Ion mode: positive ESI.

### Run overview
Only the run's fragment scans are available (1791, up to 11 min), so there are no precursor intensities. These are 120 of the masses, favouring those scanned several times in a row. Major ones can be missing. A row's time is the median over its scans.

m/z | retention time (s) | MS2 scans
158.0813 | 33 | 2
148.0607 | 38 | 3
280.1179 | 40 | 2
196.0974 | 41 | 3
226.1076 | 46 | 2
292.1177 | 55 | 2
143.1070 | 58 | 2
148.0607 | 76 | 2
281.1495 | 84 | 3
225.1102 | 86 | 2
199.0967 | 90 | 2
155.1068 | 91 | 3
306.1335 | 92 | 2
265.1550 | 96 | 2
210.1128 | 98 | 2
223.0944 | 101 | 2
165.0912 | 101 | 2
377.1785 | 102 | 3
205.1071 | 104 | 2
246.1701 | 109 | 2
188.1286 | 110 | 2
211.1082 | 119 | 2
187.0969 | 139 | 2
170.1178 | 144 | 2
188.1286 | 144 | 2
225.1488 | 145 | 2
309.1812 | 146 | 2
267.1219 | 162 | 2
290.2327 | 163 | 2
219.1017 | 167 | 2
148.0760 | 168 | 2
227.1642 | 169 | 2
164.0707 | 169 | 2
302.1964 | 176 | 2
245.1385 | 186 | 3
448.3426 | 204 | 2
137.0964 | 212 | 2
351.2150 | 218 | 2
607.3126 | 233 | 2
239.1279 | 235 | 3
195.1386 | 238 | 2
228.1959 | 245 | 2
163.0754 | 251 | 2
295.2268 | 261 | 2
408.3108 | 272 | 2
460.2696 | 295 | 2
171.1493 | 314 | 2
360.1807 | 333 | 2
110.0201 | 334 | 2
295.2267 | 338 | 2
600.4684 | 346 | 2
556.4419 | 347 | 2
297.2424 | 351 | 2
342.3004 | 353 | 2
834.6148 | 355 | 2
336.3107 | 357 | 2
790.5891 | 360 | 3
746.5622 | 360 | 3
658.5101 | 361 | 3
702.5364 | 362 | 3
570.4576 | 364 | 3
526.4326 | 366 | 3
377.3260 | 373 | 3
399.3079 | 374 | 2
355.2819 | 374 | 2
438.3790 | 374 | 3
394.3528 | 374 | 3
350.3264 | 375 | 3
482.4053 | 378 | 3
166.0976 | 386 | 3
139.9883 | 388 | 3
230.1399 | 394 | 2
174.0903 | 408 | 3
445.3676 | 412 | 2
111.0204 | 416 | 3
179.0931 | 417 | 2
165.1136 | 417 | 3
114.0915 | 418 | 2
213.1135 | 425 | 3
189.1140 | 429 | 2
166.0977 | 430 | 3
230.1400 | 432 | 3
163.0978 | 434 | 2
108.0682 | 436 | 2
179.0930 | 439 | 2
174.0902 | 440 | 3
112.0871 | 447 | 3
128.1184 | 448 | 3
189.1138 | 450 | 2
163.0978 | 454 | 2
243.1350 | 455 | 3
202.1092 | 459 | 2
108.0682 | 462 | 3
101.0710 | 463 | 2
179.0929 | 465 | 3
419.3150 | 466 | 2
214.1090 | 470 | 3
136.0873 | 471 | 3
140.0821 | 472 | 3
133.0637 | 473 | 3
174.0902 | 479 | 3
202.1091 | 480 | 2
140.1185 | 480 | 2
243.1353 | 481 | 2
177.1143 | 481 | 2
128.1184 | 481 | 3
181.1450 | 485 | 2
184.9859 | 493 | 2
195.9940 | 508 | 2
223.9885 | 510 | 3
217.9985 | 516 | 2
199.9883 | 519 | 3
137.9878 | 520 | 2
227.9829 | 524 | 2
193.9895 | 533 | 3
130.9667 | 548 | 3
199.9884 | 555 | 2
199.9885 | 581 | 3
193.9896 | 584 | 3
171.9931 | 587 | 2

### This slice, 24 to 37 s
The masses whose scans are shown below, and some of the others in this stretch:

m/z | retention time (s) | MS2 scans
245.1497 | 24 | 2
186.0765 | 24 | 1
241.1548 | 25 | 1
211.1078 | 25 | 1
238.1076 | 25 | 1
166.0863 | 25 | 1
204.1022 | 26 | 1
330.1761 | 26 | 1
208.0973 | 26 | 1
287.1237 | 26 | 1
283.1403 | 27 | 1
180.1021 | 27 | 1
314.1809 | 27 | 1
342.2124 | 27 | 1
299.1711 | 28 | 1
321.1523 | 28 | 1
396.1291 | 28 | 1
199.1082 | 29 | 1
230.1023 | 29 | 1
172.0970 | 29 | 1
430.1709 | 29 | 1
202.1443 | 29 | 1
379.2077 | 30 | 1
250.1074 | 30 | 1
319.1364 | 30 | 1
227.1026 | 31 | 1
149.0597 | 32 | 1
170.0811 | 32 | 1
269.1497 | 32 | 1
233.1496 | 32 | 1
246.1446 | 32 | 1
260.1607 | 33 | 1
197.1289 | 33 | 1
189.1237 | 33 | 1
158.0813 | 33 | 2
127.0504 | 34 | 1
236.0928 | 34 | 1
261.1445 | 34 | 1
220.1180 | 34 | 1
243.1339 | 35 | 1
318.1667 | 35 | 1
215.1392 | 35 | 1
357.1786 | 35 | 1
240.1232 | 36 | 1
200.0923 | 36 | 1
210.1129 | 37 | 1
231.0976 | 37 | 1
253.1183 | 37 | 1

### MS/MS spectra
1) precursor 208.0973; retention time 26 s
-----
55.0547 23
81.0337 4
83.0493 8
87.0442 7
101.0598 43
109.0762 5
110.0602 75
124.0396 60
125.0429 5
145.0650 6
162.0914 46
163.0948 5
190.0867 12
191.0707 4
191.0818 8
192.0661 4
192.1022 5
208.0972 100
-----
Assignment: The ion is C11H14NO3+. Confidence 0.98.
Fragment ions: 55.0547 C4H7+ loss of C7H7NO3 | 81.0337 C5H5O+ loss of C6H9NO2 | 83.0493 C5H7O+ loss of C6H7NO2 | 87.0442 C4H7O2+ loss of C7H7NO | 101.0598 C5H9O2+ loss of C6H5NO | 110.0602 C6H8NO+ loss of C5H6O2 | 124.0396 C6H6NO2+ loss of C5H8O | 145.0650 C10H9O+ loss of CH5NO2 | 162.0914 C10H12NO+ loss of CH2O2 | 190.0867 C11H12NO2+ loss of H2O | 191.0707 C11H11O3+ loss of NH3 | 192.0661 C10H10NO3+ loss of CH4 | 208.0972 C11H14NO3+ (precursor)

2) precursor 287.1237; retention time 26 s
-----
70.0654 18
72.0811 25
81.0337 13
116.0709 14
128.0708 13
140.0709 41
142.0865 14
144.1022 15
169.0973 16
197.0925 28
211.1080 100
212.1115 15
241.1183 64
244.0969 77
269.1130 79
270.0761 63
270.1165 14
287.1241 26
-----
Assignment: Likely formula C12H18N2O6 ([M+H]+, ion C12H19N2O6+). Confidence 0.80.
Fragment ions: 70.0654 C4H8N+ | 72.0811 C4H10N+ | 81.0337 C5H5O+ | 116.0709 C5H10NO2+ loss of C7H9NO4 | 128.0708 C6H10NO2+ loss of C6H9NO4 | 140.0709 C7H10NO2+ loss of C5H9NO4 | 142.0865 C7H12NO2+ loss of C5H7NO4 | 144.1022 C7H14NO2+ loss of C5H5NO4 | 169.0973 C8H13N2O2+ loss of C4H6O4 | 197.0925 C9H13N2O3+ loss of C3H6O3 | 211.1080 C10H15N2O3+ loss of C2H4O3 | 241.1183 C11H17N2O4+ loss of CH2O2 | 269.1130 C12H17N2O5+ loss of H2O | 287.1241 C12H19N2O6+ (precursor)

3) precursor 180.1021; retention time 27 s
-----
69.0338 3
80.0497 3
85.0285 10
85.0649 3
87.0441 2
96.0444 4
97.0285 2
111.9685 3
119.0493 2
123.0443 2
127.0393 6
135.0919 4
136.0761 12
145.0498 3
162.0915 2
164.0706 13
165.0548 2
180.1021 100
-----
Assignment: Precursor loses H2O to 162.0915. Formula candidates: C10H14NO2+ 0.87. The first would be C10H13NO2 as [M+H]+. Assuming C10H14NO2+: assigned ions: 164.0706 C9H10NO2+, 162.0915 C10H12NO+, 136.0761 C8H10NO+, 123.0443 C7H7O2+, 119.0493 C8H7O+, 97.0285 C5H5O2+, 96.0444 C5H6NO+, 87.0441 C4H7O2+, 85.0649 C5H9O+, 85.0285 C4H5O2+, 80.0497 C5H6N+, 69.0338 C4H5O+.

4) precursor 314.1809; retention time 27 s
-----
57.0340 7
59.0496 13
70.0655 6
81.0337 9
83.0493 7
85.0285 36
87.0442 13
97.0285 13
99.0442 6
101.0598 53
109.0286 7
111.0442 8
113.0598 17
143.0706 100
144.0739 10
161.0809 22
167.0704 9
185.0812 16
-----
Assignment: Likely formula C12H24O8 ([M+NH4]+, ion C12H28NO8+). Confidence 0.81.
Fragment ions: 57.0340 C3H5O+ | 59.0496 C3H7O+ | 81.0337 C5H5O+ | 83.0493 C5H7O+ | 85.0285 C4H5O2+ | 87.0442 C4H7O2+ | 97.0285 C5H5O2+ | 99.0442 C5H7O2+ | 101.0598 C5H9O2+ | 109.0286 C6H5O2+ | 111.0442 C6H7O2+ | 113.0598 C6H9O2+ | 143.0706 C7H11O3+ | 161.0809 C7H13O4+ | 167.0704 C9H11O3+ | 185.0812 C9H13O4+

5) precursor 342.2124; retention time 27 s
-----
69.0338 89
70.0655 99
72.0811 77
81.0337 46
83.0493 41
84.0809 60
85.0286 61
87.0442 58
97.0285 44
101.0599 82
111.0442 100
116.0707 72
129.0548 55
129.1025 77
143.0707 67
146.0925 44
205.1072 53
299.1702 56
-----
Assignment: Formula candidates: C14H32NO8+ 0.54. Assuming C14H32NO8+: assigned product ions: 299.1702 C12H27O8+, 143.0707 C7H11O3+, 129.0548 C6H9O3+, 111.0442 C6H7O2+, 101.0599 C5H9O2+, 97.0285 C5H5O2+, 87.0442 C4H7O2+, 85.0286 C4H5O2+, 83.0493 C5H7O+, 81.0337 C5H5O+, 69.0338 C4H5O+.

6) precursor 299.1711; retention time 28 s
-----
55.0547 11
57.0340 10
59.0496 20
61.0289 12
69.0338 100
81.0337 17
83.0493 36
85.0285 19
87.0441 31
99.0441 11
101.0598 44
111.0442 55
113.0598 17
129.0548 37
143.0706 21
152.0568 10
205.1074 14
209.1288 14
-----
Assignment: Tentative composition C12H27O8+. Confidence 0.78.
Fragment ions: 55.0547 C4H7+ | 57.0340 C3H5O+ | 59.0496 C3H7O+ | 61.0289 C2H5O2+ | 69.0338 C4H5O+ | 81.0337 C5H5O+ | 83.0493 C5H7O+ | 85.0285 C4H5O2+ | 87.0441 C4H7O2+ | 99.0441 C5H7O2+ | 101.0598 C5H9O2+ | 111.0442 C6H7O2+ | 113.0598 C6H9O2+ | 129.0548 C6H9O3+ | 143.0706 C7H11O3+ | 205.1074 C9H17O5+

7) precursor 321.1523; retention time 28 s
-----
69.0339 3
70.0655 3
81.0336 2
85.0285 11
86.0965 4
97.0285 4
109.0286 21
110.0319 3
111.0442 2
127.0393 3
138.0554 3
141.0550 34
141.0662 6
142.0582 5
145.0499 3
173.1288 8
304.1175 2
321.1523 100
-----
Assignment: Low-mass fragments fit 173.1288 C8H17N2O2+, 141.0662 C6H9N2O2+, 141.0550 C7H9O3+, 138.0554 C7H8NO2+, 127.0393 C6H7O3+, 111.0442 C6H7O2+, 109.0286 C6H5O2+, 97.0285 C5H5O2+, 86.0965 C5H12N+, 85.0285 C4H5O2+, 81.0336 C5H5O+, 70.0655 C4H8N+, 69.0339 C4H5O+.

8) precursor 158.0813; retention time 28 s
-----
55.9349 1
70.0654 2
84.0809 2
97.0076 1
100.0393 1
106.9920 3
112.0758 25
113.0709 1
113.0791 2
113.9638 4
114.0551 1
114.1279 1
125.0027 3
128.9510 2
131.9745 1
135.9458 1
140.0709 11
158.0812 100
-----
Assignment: Likely formula C7H11NO3 ([M+H]+, ion C7H12NO3+). Confidence 0.75.
Fragment ions: 70.0654 C4H8N+ loss of C3H4O3 | 84.0809 C5H10N+ loss of C2H2O3 | 100.0393 C4H6NO2+ loss of C3H6O | 112.0758 C6H10NO+ loss of CH2O2 | 114.0551 C5H8NO2+ loss of C2H4O | 140.0709 C7H10NO2+ loss of H2O | 158.0812 C7H12NO3+ (precursor)

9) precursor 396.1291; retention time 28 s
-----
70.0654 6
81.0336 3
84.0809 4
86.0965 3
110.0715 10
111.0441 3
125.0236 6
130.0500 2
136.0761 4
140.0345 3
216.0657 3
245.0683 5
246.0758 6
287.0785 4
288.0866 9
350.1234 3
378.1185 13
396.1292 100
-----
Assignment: Likely formula C18H21NO9 ([M+H]+, ion C18H22NO9+). Confidence 0.84.
Fragment ions: 70.0654 C4H8N+ | 81.0336 C5H5O+ | 84.0809 C5H10N+ | 86.0965 C5H12N+ | 111.0441 C6H7O2+ | 125.0236 C6H5O3+ | 130.0500 C5H8NO3+ | 136.0761 C8H10NO+ | 140.0345 C6H6NO3+ | 216.0657 C12H10NO3+ loss of C6H12O6 | 245.0683 C13H11NO4+• | 246.0758 C13H12NO4+ loss of C5H10O5 | 287.0785 C15H13NO5+• | 288.0866 C15H14NO5+ loss of C3H8O4 | 350.1234 C17H20NO7+ loss of CH2O2 | 378.1185 C18H20NO8+ loss of H2O | 396.1292 C18H22NO9+ (precursor)

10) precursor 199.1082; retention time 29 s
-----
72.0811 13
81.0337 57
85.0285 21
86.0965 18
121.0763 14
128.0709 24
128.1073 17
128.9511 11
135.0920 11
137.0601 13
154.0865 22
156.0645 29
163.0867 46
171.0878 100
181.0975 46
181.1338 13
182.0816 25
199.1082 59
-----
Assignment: The ion is C9H15N2O3+. Confidence 0.93.
Fragment ions: 72.0811 C4H10N+ loss of C5H5NO3 | 81.0337 C5H5O+ loss of C4H10N2O2 | 85.0285 C4H5O2+ loss of C5H10N2O | 86.0965 C5H12N+ loss of C4H3NO3 | 121.0763 C7H9N2+ loss of C2H6O3 | 128.0709 C6H10NO2+ loss of C3H5NO | 128.1073 C7H14NO+ loss of C2HNO2 | 135.0920 C8H11N2+ loss of CH2O2 + H2O | 137.0601 C8H9O2+ loss of CH6N2O | 154.0865 C8H12NO2+ loss of CH3NO | 163.0867 C9H11N2O+ loss of 2 H2O | 181.0975 C9H13N2O2+ loss of H2O | 182.0816 C9H12NO3+ loss of NH3 | 199.1082 C9H15N2O3+ (precursor)

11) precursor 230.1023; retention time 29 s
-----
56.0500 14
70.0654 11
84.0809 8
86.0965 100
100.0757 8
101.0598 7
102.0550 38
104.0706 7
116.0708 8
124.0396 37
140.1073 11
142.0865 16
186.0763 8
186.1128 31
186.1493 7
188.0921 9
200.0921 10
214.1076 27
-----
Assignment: Likely formula C10H15NO5 ([M+H]+, ion C10H16NO5+). Confidence 0.84.
Fragment ions: 56.0500 C3H6N+ loss of C7H10O5 | 70.0654 C4H8N+ loss of C6H8O5 | 84.0809 C5H10N+ loss of C5H6O5 | 86.0965 C5H12N+ loss of C5H4O5 | 100.0757 C5H10NO+ loss of C5H6O4 | 101.0598 C5H9O2+ loss of C5H7NO3 | 102.0550 C4H8NO2+ loss of C6H8O3 | 104.0706 C4H10NO2+ loss of C6H6O3 | 116.0708 C5H10NO2+ loss of C5H6O3 | 124.0396 C6H6NO2+ loss of C4H10O3 | 140.1073 C8H14NO+ loss of C2H2O4 | 142.0865 C7H12NO2+ loss of C3H4O3 | 186.0763 C8H12NO4+ loss of C2H4O | 186.1128 C9H16NO3+ loss of CO2 | 188.0921 C8H14NO4+ loss of C2H2O | 200.0921 C9H14NO4+ loss of CH2O

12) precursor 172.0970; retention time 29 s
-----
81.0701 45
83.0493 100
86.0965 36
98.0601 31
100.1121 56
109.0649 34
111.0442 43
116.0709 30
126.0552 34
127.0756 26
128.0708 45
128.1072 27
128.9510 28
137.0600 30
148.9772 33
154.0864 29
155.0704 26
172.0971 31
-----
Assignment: Likely formula C8H13NO3 ([M+H]+, ion C8H14NO3+). Confidence 0.73.
Fragment ions: 81.0701 C6H9+ loss of C2H5NO3 | 83.0493 C5H7O+ loss of C3H7NO2 | 86.0965 C5H12N+ loss of C3H2O3 | 98.0601 C5H8NO+ loss of C3H6O2 | 100.1121 C6H14N+ loss of C2O3 | 109.0649 C7H9O+ loss of CH5NO2 | 111.0442 C6H7O2+ loss of C2H7NO | 116.0709 C5H10NO2+ loss of C3H4O | 126.0552 C6H8NO2+ loss of C2H6O | 127.0756 C7H11O2+ loss of CH3NO | 128.0708 C6H10NO2+ loss of C2H4O | 128.1072 C7H14NO+ loss of CO2 | 137.0600 C8H9O2+ loss of H2O + NH3 | 154.0864 C8H12NO2+ loss of H2O | 155.0704 C8H11O3+ loss of NH3 | 172.0971 C8H14NO3+ (precursor)

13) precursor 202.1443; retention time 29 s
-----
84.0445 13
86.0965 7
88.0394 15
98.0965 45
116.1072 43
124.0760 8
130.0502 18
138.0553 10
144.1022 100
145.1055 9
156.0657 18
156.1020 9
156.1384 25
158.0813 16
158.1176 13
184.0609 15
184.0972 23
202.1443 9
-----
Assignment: Likely formula C10H19NO3 ([M+H]+, ion C10H20NO3+). Confidence 0.97.
Fragment ions: 84.0445 C4H6NO+ loss of C6H14O2 | 86.0965 C5H12N+ loss of C5H8O3 | 88.0394 C3H6NO2+ loss of C7H14O | 98.0965 C6H12N+ loss of C4H8O3 | 116.1072 C6H14NO+ loss of C4H6O2 | 124.0760 C7H10NO+ | 130.0502 C5H8NO3+ loss of C5H12 | 144.1022 C7H14NO2+ loss of C3H6O | 156.1020 C8H14NO2+ loss of C2H6O | 156.1384 C9H18NO+ loss of CH2O2 | 158.0813 C7H12NO3+ loss of C3H8 | 158.1176 C8H16NO2+ loss of C2H4O | 202.1443 C10H20NO3+ (precursor)
Chance of each structure for C10H19NO3 [M+H]+: CCC(C)C(NCCC(C)=O)C(=O)O (in silico): 0.05 | CC(=O)CC(C)NC(C(=O)O)C(C)C: 0.05 | CC(=O)CCNC(CC(C)C)C(=O)O (in silico): 0.04 | something else: 0.86

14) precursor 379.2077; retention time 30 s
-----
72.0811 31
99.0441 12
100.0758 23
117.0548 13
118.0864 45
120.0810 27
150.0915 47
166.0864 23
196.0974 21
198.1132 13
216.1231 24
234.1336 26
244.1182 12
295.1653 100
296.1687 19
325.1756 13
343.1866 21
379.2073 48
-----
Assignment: Likely formula C16H30N2O8 ([M+H]+, ion C16H31N2O8+). Confidence 0.98.
Fragment ions: 72.0811 C4H10N+ | 99.0441 C5H7O2+ | 100.0758 C5H10NO+ | 117.0548 C5H9O3+ | 118.0864 C5H12NO2+ | 120.0810 C8H10N+ | 150.0915 C9H12NO+ | 166.0864 C9H12NO2+ | 196.0974 C10H14NO3+ | 198.1132 C10H16NO3+ loss of C6H15NO5 | 216.1231 C10H18NO4+ loss of C6H13NO4 | 234.1336 C10H20NO5+ loss of C6H11NO3 | 244.1182 C11H18NO5+ loss of C5H13NO3 | 295.1653 C15H23N2O4+ | 325.1756 C16H25N2O5+ loss of 3 H2O | 343.1866 C16H27N2O6+ loss of 2 H2O | 379.2073 C16H31N2O8+ (precursor)
Chance of each structure for C16H30N2O8 [M+H]+: CC(C)C(NC(=O)C(NCC(=O)C(O)C(O)C(O)CO)C(C)C)C(=O)O (in silico): 0.14 | something else: 0.86

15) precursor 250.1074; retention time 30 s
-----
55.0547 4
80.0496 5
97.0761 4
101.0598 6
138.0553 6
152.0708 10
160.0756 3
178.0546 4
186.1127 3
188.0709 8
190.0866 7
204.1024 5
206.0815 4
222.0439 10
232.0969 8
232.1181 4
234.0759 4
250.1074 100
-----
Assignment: The ion is C13H16NO4+. Confidence 0.95.
Fragment ions: 55.0547 C4H7+ loss of C9H9NO4 | 80.0496 C5H6N+ loss of C8H10O4 | 101.0598 C5H9O2+ loss of C8H7NO2 | 138.0553 C7H8NO2+ loss of C6H8O2 | 152.0708 C8H10NO2+ loss of C5H6O2 | 160.0756 C10H10NO+ loss of C3H6O3 | 188.0709 C11H10NO2+ loss of C2H6O2 | 190.0866 C11H12NO2+ loss of C2H4O2 | 204.1024 C12H14NO2+ loss of CH2O2 | 206.0815 C11H12NO3+ loss of C2H4O | 232.0969 C13H14NO3+ loss of H2O | 234.0759 C12H12NO4+ loss of CH4 | 250.1074 C13H16NO4+ (precursor)

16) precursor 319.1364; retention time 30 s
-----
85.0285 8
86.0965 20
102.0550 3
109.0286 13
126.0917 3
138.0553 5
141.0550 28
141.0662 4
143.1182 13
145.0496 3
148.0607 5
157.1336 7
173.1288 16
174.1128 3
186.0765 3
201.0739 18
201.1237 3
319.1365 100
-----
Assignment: Elutes with scan 4, and together they fit one molecule, C12H24O8, as [M+NH4]+ there and [M+Na]+ here. Without that clue: Low-mass fragments fit 174.1128 C8H16NO3+, 173.1288 C8H17N2O2+, 157.1336 C8H17N2O+, 148.0607 C5H10NO4+, 143.1182 C7H15N2O+, 141.0662 C6H9N2O2+, 141.0550 C7H9O3+, 138.0553 C7H8NO2+, 126.0917 C7H12NO+, 109.0286 C6H5O2+, 102.0550 C4H8NO2+, 86.0965 C5H12N+, 85.0285 C4H5O2+. Possible markers: 86.0965 (leucine or isoleucine immonium).

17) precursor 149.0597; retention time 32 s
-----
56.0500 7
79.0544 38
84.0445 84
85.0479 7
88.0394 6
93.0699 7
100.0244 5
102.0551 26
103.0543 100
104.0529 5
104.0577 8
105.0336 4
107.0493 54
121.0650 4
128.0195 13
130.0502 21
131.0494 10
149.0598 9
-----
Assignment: Likely formula C9H8O2 ([M+H]+, ion C9H9O2+). Confidence 0.99.
Fragment ions: 79.0544 C6H7+ loss of C3H2O2 | 93.0699 C7H9+ loss of C2O2 | 103.0543 C8H7+ loss of CH2O2 | 107.0493 C7H7O+ loss of C2H2O | 121.0650 C8H9O+ loss of CO | 131.0494 C9H7O+ loss of H2O | 149.0598 C9H9O2+ (precursor)

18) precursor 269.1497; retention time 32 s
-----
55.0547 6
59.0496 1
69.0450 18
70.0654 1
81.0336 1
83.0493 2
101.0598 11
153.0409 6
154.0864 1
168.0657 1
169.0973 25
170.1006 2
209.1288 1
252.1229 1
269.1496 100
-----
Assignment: Tentative composition C13H21N2O4+. Confidence 0.69.
Fragment ions: 55.0547 C4H7+ | 69.0450 C3H5N2+ | 81.0336 C5H5O+ loss of C8H16N2O3 | 83.0493 C5H7O+ loss of C8H14N2O3 | 101.0598 C5H9O2+ loss of C8H12N2O2 | 169.0973 C8H13N2O2+ loss of C5H8O2 | 209.1288 C11H17N2O2+ loss of C2H4O2 | 252.1229 C13H18NO4+ loss of NH3 | 269.1496 C13H21N2O4+ (precursor)
Chance of each structure for C13H21N2O4 [M]+: O=C(O)CCCCn1cc[n+](CCCCC(=O)O)c1 (in silico): 0.17 | something else: 0.83

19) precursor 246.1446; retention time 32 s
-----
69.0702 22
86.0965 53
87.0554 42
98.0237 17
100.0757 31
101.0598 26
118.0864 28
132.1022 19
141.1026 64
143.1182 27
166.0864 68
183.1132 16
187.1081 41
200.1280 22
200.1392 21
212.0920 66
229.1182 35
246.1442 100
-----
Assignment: Likely formula C10H19N3O4 ([M+H]+, ion C10H20N3O4+). Confidence 0.94.
Fragment ions: 69.0702 C5H9+ loss of C5H11N3O4 | 86.0965 C5H12N+ loss of C5H8N2O4 | 87.0554 C3H7N2O+ loss of C7H13NO3 | 98.0237 C4H4NO2+ loss of C6H16N2O2 | 100.0757 C5H10NO+ loss of C5H10N2O3 | 101.0598 C5H9O2+ loss of C5H11N3O2 | 118.0864 C5H12NO2+ loss of C5H8N2O2 | 132.1022 C6H14NO2+ loss of C4H6N2O2 | 141.1026 C7H13N2O+ loss of C3H7NO3 | 143.1182 C7H15N2O+ loss of C3H5NO3 | 166.0864 C9H12NO2+ | 183.1132 C9H15N2O2+ loss of CH5NO2 | 187.1081 C8H15N2O3+ loss of C2H5NO | 200.1392 C9H18N3O2+ loss of CH2O2 | 229.1182 C10H17N2O4+ loss of NH3 | 246.1442 C10H20N3O4+ (precursor)
Chance of each structure for C10H19N3O4 [M+H]+: Asparaginyl-Isoleucine, CCC(C)C(NC(=O)C(N)CC(N)=O)C(=O)O: 0.18 | Asn-Leu, CC(C)CC(NC(=O)C(N)CC(N)=O)C(=O)O: 0.04 | something else: 0.78

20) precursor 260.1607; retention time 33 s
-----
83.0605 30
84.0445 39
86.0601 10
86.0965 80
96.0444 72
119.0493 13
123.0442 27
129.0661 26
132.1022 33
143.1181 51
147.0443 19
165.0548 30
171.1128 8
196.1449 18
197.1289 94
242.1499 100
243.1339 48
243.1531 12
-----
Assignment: Likely formula C11H21N3O4 ([M+H]+, ion C11H22N3O4+). Confidence 0.95.
Fragment ions: 83.0605 C4H7N2+ loss of C7H15NO4 | 84.0445 C4H6NO+ loss of C7H16N2O3 | 86.0601 C4H8NO+ loss of C7H14N2O3 | 86.0965 C5H12N+ loss of C6H10N2O4 | 96.0444 C5H6NO+ loss of C6H16N2O3 | 119.0493 C8H7O+ | 123.0442 C7H7O2+ | 129.0661 C5H9N2O2+ loss of C6H13NO2 | 132.1022 C6H14NO2+ loss of C5H8N2O2 | 143.1181 C7H15N2O+ loss of C4H7NO3 | 171.1128 C8H15N2O2+ loss of C3H7NO2 | 196.1449 C10H18N3O+ loss of CH2O2 + H2O | 197.1289 C10H17N2O2+ loss of CH5NO2 | 242.1499 C11H20N3O3+ loss of H2O | 243.1339 C11H19N2O4+ loss of NH3
Chance of each structure for C11H21N3O4 [M+H]+: Gln-Ile, CCC(C)C(NC(=O)C(N)CCC(N)=O)C(=O)O: 0.10 | Gln-Leu, CC(C)CC(NC(=O)C(N)CCC(N)=O)C(=O)O: 0.06 | something else: 0.84

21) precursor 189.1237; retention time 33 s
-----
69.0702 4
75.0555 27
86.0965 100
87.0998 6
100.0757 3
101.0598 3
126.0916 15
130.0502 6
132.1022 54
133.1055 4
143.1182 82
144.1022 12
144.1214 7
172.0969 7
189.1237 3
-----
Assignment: Appears at about the same time as scan 12, and the two masses fit one molecule, C8H13NO3, as [M+H]+ there and [M+NH4]+ here. So this ion is probably C8H17N2O3+.
Fragment ions: 69.0702 C5H9+ loss of C3H8N2O3 | 75.0555 C2H7N2O+ loss of C6H10O2 | 86.0965 C5H12N+ loss of C3H5NO3 | 126.0916 C7H12NO+ loss of CH5NO2 | 130.0502 C5H8NO3+ loss of C3H9N | 132.1022 C6H14NO2+ loss of C2H3NO | 143.1182 C7H15N2O+ loss of CH2O2 | 144.1022 C7H14NO2+ loss of CH3NO | 172.0969 C8H14NO3+ loss of NH3 | 189.1237 C8H17N2O3+ (precursor)
Chance of each structure for C8H16N2O3 [M+H]+: Gly-Ile, CCC(C)C(NC(=O)CN)C(=O)O: 0.15 | Gly-Leu, CC(C)CC(NC(=O)CN)C(=O)O: 0.12 | something else: 0.73

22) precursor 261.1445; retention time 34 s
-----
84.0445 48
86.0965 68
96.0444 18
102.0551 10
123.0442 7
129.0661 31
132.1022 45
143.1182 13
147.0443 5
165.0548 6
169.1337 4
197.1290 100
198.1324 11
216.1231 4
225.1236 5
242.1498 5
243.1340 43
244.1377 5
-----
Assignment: Likely formula C11H20N2O5 ([M+H]+, ion C11H21N2O5+). Confidence 0.97.
Fragment ions: 84.0445 C4H6NO+ loss of C7H15NO4 | 86.0965 C5H12N+ loss of C6H9NO5 | 96.0444 C5H6NO+ loss of C6H15NO4 | 102.0551 C4H8NO2+ loss of C7H13NO3 | 123.0442 C7H7O2+ | 129.0661 C5H9N2O2+ loss of C6H12O3 | 132.1022 C6H14NO2+ loss of C5H7NO3 | 143.1182 C7H15N2O+ loss of C4H6O4 | 147.0443 C9H7O2+ | 165.0548 C9H9O3+ | 197.1290 C10H17N2O2+ loss of CH2O2 + H2O | 216.1231 C10H18NO4+ loss of CH3NO | 225.1236 C11H17N2O3+ loss of 2 H2O | 243.1340 C11H19N2O4+ loss of H2O
Chance of each structure for C11H20N2O5 [M+H]+: glutamylisoleucine, CCC(C)C(NC(=O)C(N)CCC(=O)O)C(=O)O: 0.43 | Glu-Leu, CC(C)CC(NC(=O)C(N)CCC(=O)O)C(=O)O: 0.03 | gamma-Glu-Ile, CCC(C)C(NC(=O)CCC(N)C(=O)O)C(=O)O: 0.03 | something else: 0.51

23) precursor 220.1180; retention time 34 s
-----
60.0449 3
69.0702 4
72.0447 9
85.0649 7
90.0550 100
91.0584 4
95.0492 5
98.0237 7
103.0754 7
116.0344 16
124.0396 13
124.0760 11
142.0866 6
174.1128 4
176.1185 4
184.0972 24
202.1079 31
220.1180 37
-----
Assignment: Putatively pantothenic acid (C9H17NO5, [M+H]+): CC(C)(CO)C(O)C(=O)NCCC(=O)O.
Fragment ions: 69.0702 C5H9+ loss of C4H9NO5 | 72.0447 C3H6NO+ loss of C6H12O4 | 85.0649 C5H9O+ loss of C4H9NO4 | 90.0550 C3H8NO2+ loss of C6H10O3 | 95.0492 C6H7O+ | 98.0237 C4H4NO2+ | 103.0754 C5H11O2+ (*C(O)C(C)(C)CO) | 116.0344 C4H6NO3+ (*C(=O)NCCC(=O)O) | 124.0760 C7H10NO+ | 142.0866 C7H12NO2+ loss of C2H6O3 | 174.1128 C8H16NO3+ loss of CH2O2 | 184.0972 C9H14NO3+ loss of 2 H2O | 202.1079 C9H16NO4+ loss of H2O | 220.1180 C9H18NO5+ (precursor)

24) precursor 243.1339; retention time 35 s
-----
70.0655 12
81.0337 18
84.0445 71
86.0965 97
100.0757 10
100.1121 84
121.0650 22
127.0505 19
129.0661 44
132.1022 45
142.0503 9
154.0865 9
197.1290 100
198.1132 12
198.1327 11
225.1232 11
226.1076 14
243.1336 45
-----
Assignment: Appears at about the same time as scan 20, and the two masses fit one molecule, C11H21N3O4, as [M+H]+ there and [M+H-NH3]+ here. That would make the ion C11H19N2O4+.
Fragment ions: 70.0655 C4H8N+ loss of C7H11NO4 | 81.0337 C5H5O+ loss of C6H14N2O3 | 84.0445 C4H6NO+ loss of C7H13NO3 | 86.0965 C5H12N+ loss of C6H7NO4 | 100.0757 C5H10NO+ loss of C6H9NO3 | 100.1121 C6H14N+ loss of C5H5NO4 | 121.0650 C8H9O+ loss of C3H10N2O3 | 127.0505 C5H7N2O2+ loss of C6H12O2 | 129.0661 C5H9N2O2+ loss of C6H10O2 | 132.1022 C6H14NO2+ loss of C5H5NO2 | 142.0503 C6H8NO3+ loss of C5H11NO | 154.0865 C8H12NO2+ loss of C3H7NO2 | 197.1290 C10H17N2O2+ loss of CH2O2 | 198.1132 C10H16NO3+ loss of CH3NO | 225.1232 C11H17N2O3+ loss of H2O | 226.1076 C11H16NO4+ loss of NH3 | 243.1336 C11H19N2O4+ (precursor)

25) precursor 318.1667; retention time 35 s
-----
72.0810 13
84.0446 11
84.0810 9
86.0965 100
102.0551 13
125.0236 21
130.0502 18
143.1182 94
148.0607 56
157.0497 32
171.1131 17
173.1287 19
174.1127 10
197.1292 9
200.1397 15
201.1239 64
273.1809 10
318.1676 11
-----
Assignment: Likely formula C13H23N3O6 ([M+H]+, ion C13H24N3O6+). Confidence 0.94.
Fragment ions: 72.0810 C4H10N+ | 84.0446 C4H6NO+ | 84.0810 C5H10N+ | 86.0965 C5H12N+ | 102.0551 C4H8NO2+ | 125.0236 C6H5O3+ loss of C7H19N3O3 | 130.0502 C5H8NO3+ loss of C8H16N2O3 | 143.1182 C7H15N2O+ loss of C6H9NO5 | 148.0607 C5H10NO4+ loss of C8H14N2O2 | 157.0497 C7H9O4+ loss of C6H15N3O2 | 171.1131 C8H15N2O2+ loss of C5H9NO4 | 173.1287 C8H17N2O2+ loss of C5H7NO4 | 174.1127 C8H16NO3+ loss of C5H8N2O3 | 197.1292 C10H17N2O2+ loss of C3H7NO4 | 200.1397 C9H18N3O2+ loss of C4H6O4 | 201.1239 C9H17N2O3+ loss of C4H7NO3 | 318.1676 C13H24N3O6+ (precursor)

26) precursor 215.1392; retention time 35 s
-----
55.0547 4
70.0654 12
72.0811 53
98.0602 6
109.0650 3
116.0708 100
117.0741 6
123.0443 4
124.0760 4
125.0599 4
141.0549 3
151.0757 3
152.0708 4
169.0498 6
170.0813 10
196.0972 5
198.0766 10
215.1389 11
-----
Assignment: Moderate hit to Valylproline, CC(C)C(N)C(=O)N1CCCC1C(=O)O; C10H18N2O3 as [M+H]+. The formula is firmer than the structure.
Fragment ions: 55.0547 C4H7+ loss of C6H12N2O3 | 70.0654 C4H8N+ loss of C6H11NO3 | 72.0811 C4H10N+ loss of C6H9NO3 | 116.0708 C5H10NO2+ loss of C5H9NO | 170.0813 C8H12NO3+ loss of C2H7N | 215.1389 C10H19N2O3+ (precursor)

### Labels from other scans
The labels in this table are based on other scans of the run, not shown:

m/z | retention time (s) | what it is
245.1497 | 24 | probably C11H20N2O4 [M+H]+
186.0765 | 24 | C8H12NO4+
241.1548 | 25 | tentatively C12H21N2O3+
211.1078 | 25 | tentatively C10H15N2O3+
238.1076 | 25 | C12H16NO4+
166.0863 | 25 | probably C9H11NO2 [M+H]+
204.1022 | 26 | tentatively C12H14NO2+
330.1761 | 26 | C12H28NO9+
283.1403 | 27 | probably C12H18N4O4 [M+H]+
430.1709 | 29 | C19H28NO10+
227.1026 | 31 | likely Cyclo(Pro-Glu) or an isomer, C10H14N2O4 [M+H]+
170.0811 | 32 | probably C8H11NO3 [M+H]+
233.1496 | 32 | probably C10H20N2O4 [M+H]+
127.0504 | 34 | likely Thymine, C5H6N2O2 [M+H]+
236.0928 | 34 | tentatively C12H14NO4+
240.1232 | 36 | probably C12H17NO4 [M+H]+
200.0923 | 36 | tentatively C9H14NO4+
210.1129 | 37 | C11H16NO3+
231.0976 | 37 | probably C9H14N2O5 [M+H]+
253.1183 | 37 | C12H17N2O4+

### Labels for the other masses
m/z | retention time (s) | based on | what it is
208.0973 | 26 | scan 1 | C11H14NO3+
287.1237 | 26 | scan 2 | probably C12H18N2O6 [M+H]+
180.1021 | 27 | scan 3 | unassigned
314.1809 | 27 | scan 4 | probably C12H24O8 [M+NH4]+
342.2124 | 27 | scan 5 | unassigned
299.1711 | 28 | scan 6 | tentatively C12H27O8+
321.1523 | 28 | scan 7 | unassigned
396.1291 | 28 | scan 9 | probably C18H21NO9 [M+H]+
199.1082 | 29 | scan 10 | C9H15N2O3+
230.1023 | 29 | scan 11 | probably C10H15NO5 [M+H]+
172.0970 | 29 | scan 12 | probably C8H13NO3 [M+H]+
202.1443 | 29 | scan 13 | probably C10H19NO3 [M+H]+
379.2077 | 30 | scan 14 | probably C16H30N2O8 [M+H]+
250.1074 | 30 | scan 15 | C13H16NO4+
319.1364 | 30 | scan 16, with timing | probably [M+Na]+ of the molecule that gives 314.1809 (C12H24O8)
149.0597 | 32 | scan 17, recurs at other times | probably C9H8O2 [M+H]+ (perhaps background, or a peak's tail)
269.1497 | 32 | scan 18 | tentatively C13H21N2O4+
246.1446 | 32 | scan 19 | probably C10H19N3O4 [M+H]+
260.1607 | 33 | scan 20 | probably C11H21N3O4 [M+H]+
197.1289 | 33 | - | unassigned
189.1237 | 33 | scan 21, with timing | probably [M+NH4]+ of the molecule that gives 172.0970 (C8H13NO3)
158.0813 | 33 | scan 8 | probably C7H11NO3 [M+H]+
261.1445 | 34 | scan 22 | probably C11H20N2O5 [M+H]+
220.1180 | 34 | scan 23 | putatively pantothenic acid, C9H17NO5 [M+H]+
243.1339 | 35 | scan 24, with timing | probably [M+H-NH3]+ of the molecule that gives 260.1607 (C11H21N3O4)
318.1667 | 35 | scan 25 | probably C13H23N3O6 [M+H]+
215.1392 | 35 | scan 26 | tentatively Valylproline or an isomer, C10H18N2O3 [M+H]+
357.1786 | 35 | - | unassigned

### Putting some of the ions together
- At 27 s, 2 masses probably come from one molecule, C12H24O8: 314.1809 [M+NH4]+ and 319.1364 [M+Na]+.
- At 29 s, 2 masses probably come from one molecule, C8H13NO3: 172.0970 [M+H]+ and 189.1237 [M+NH4]+.
- At 33 s, 2 masses probably come from one molecule, C11H21N3O4: 260.1607 [M+H]+ and 243.1339 [M+H-NH3]+.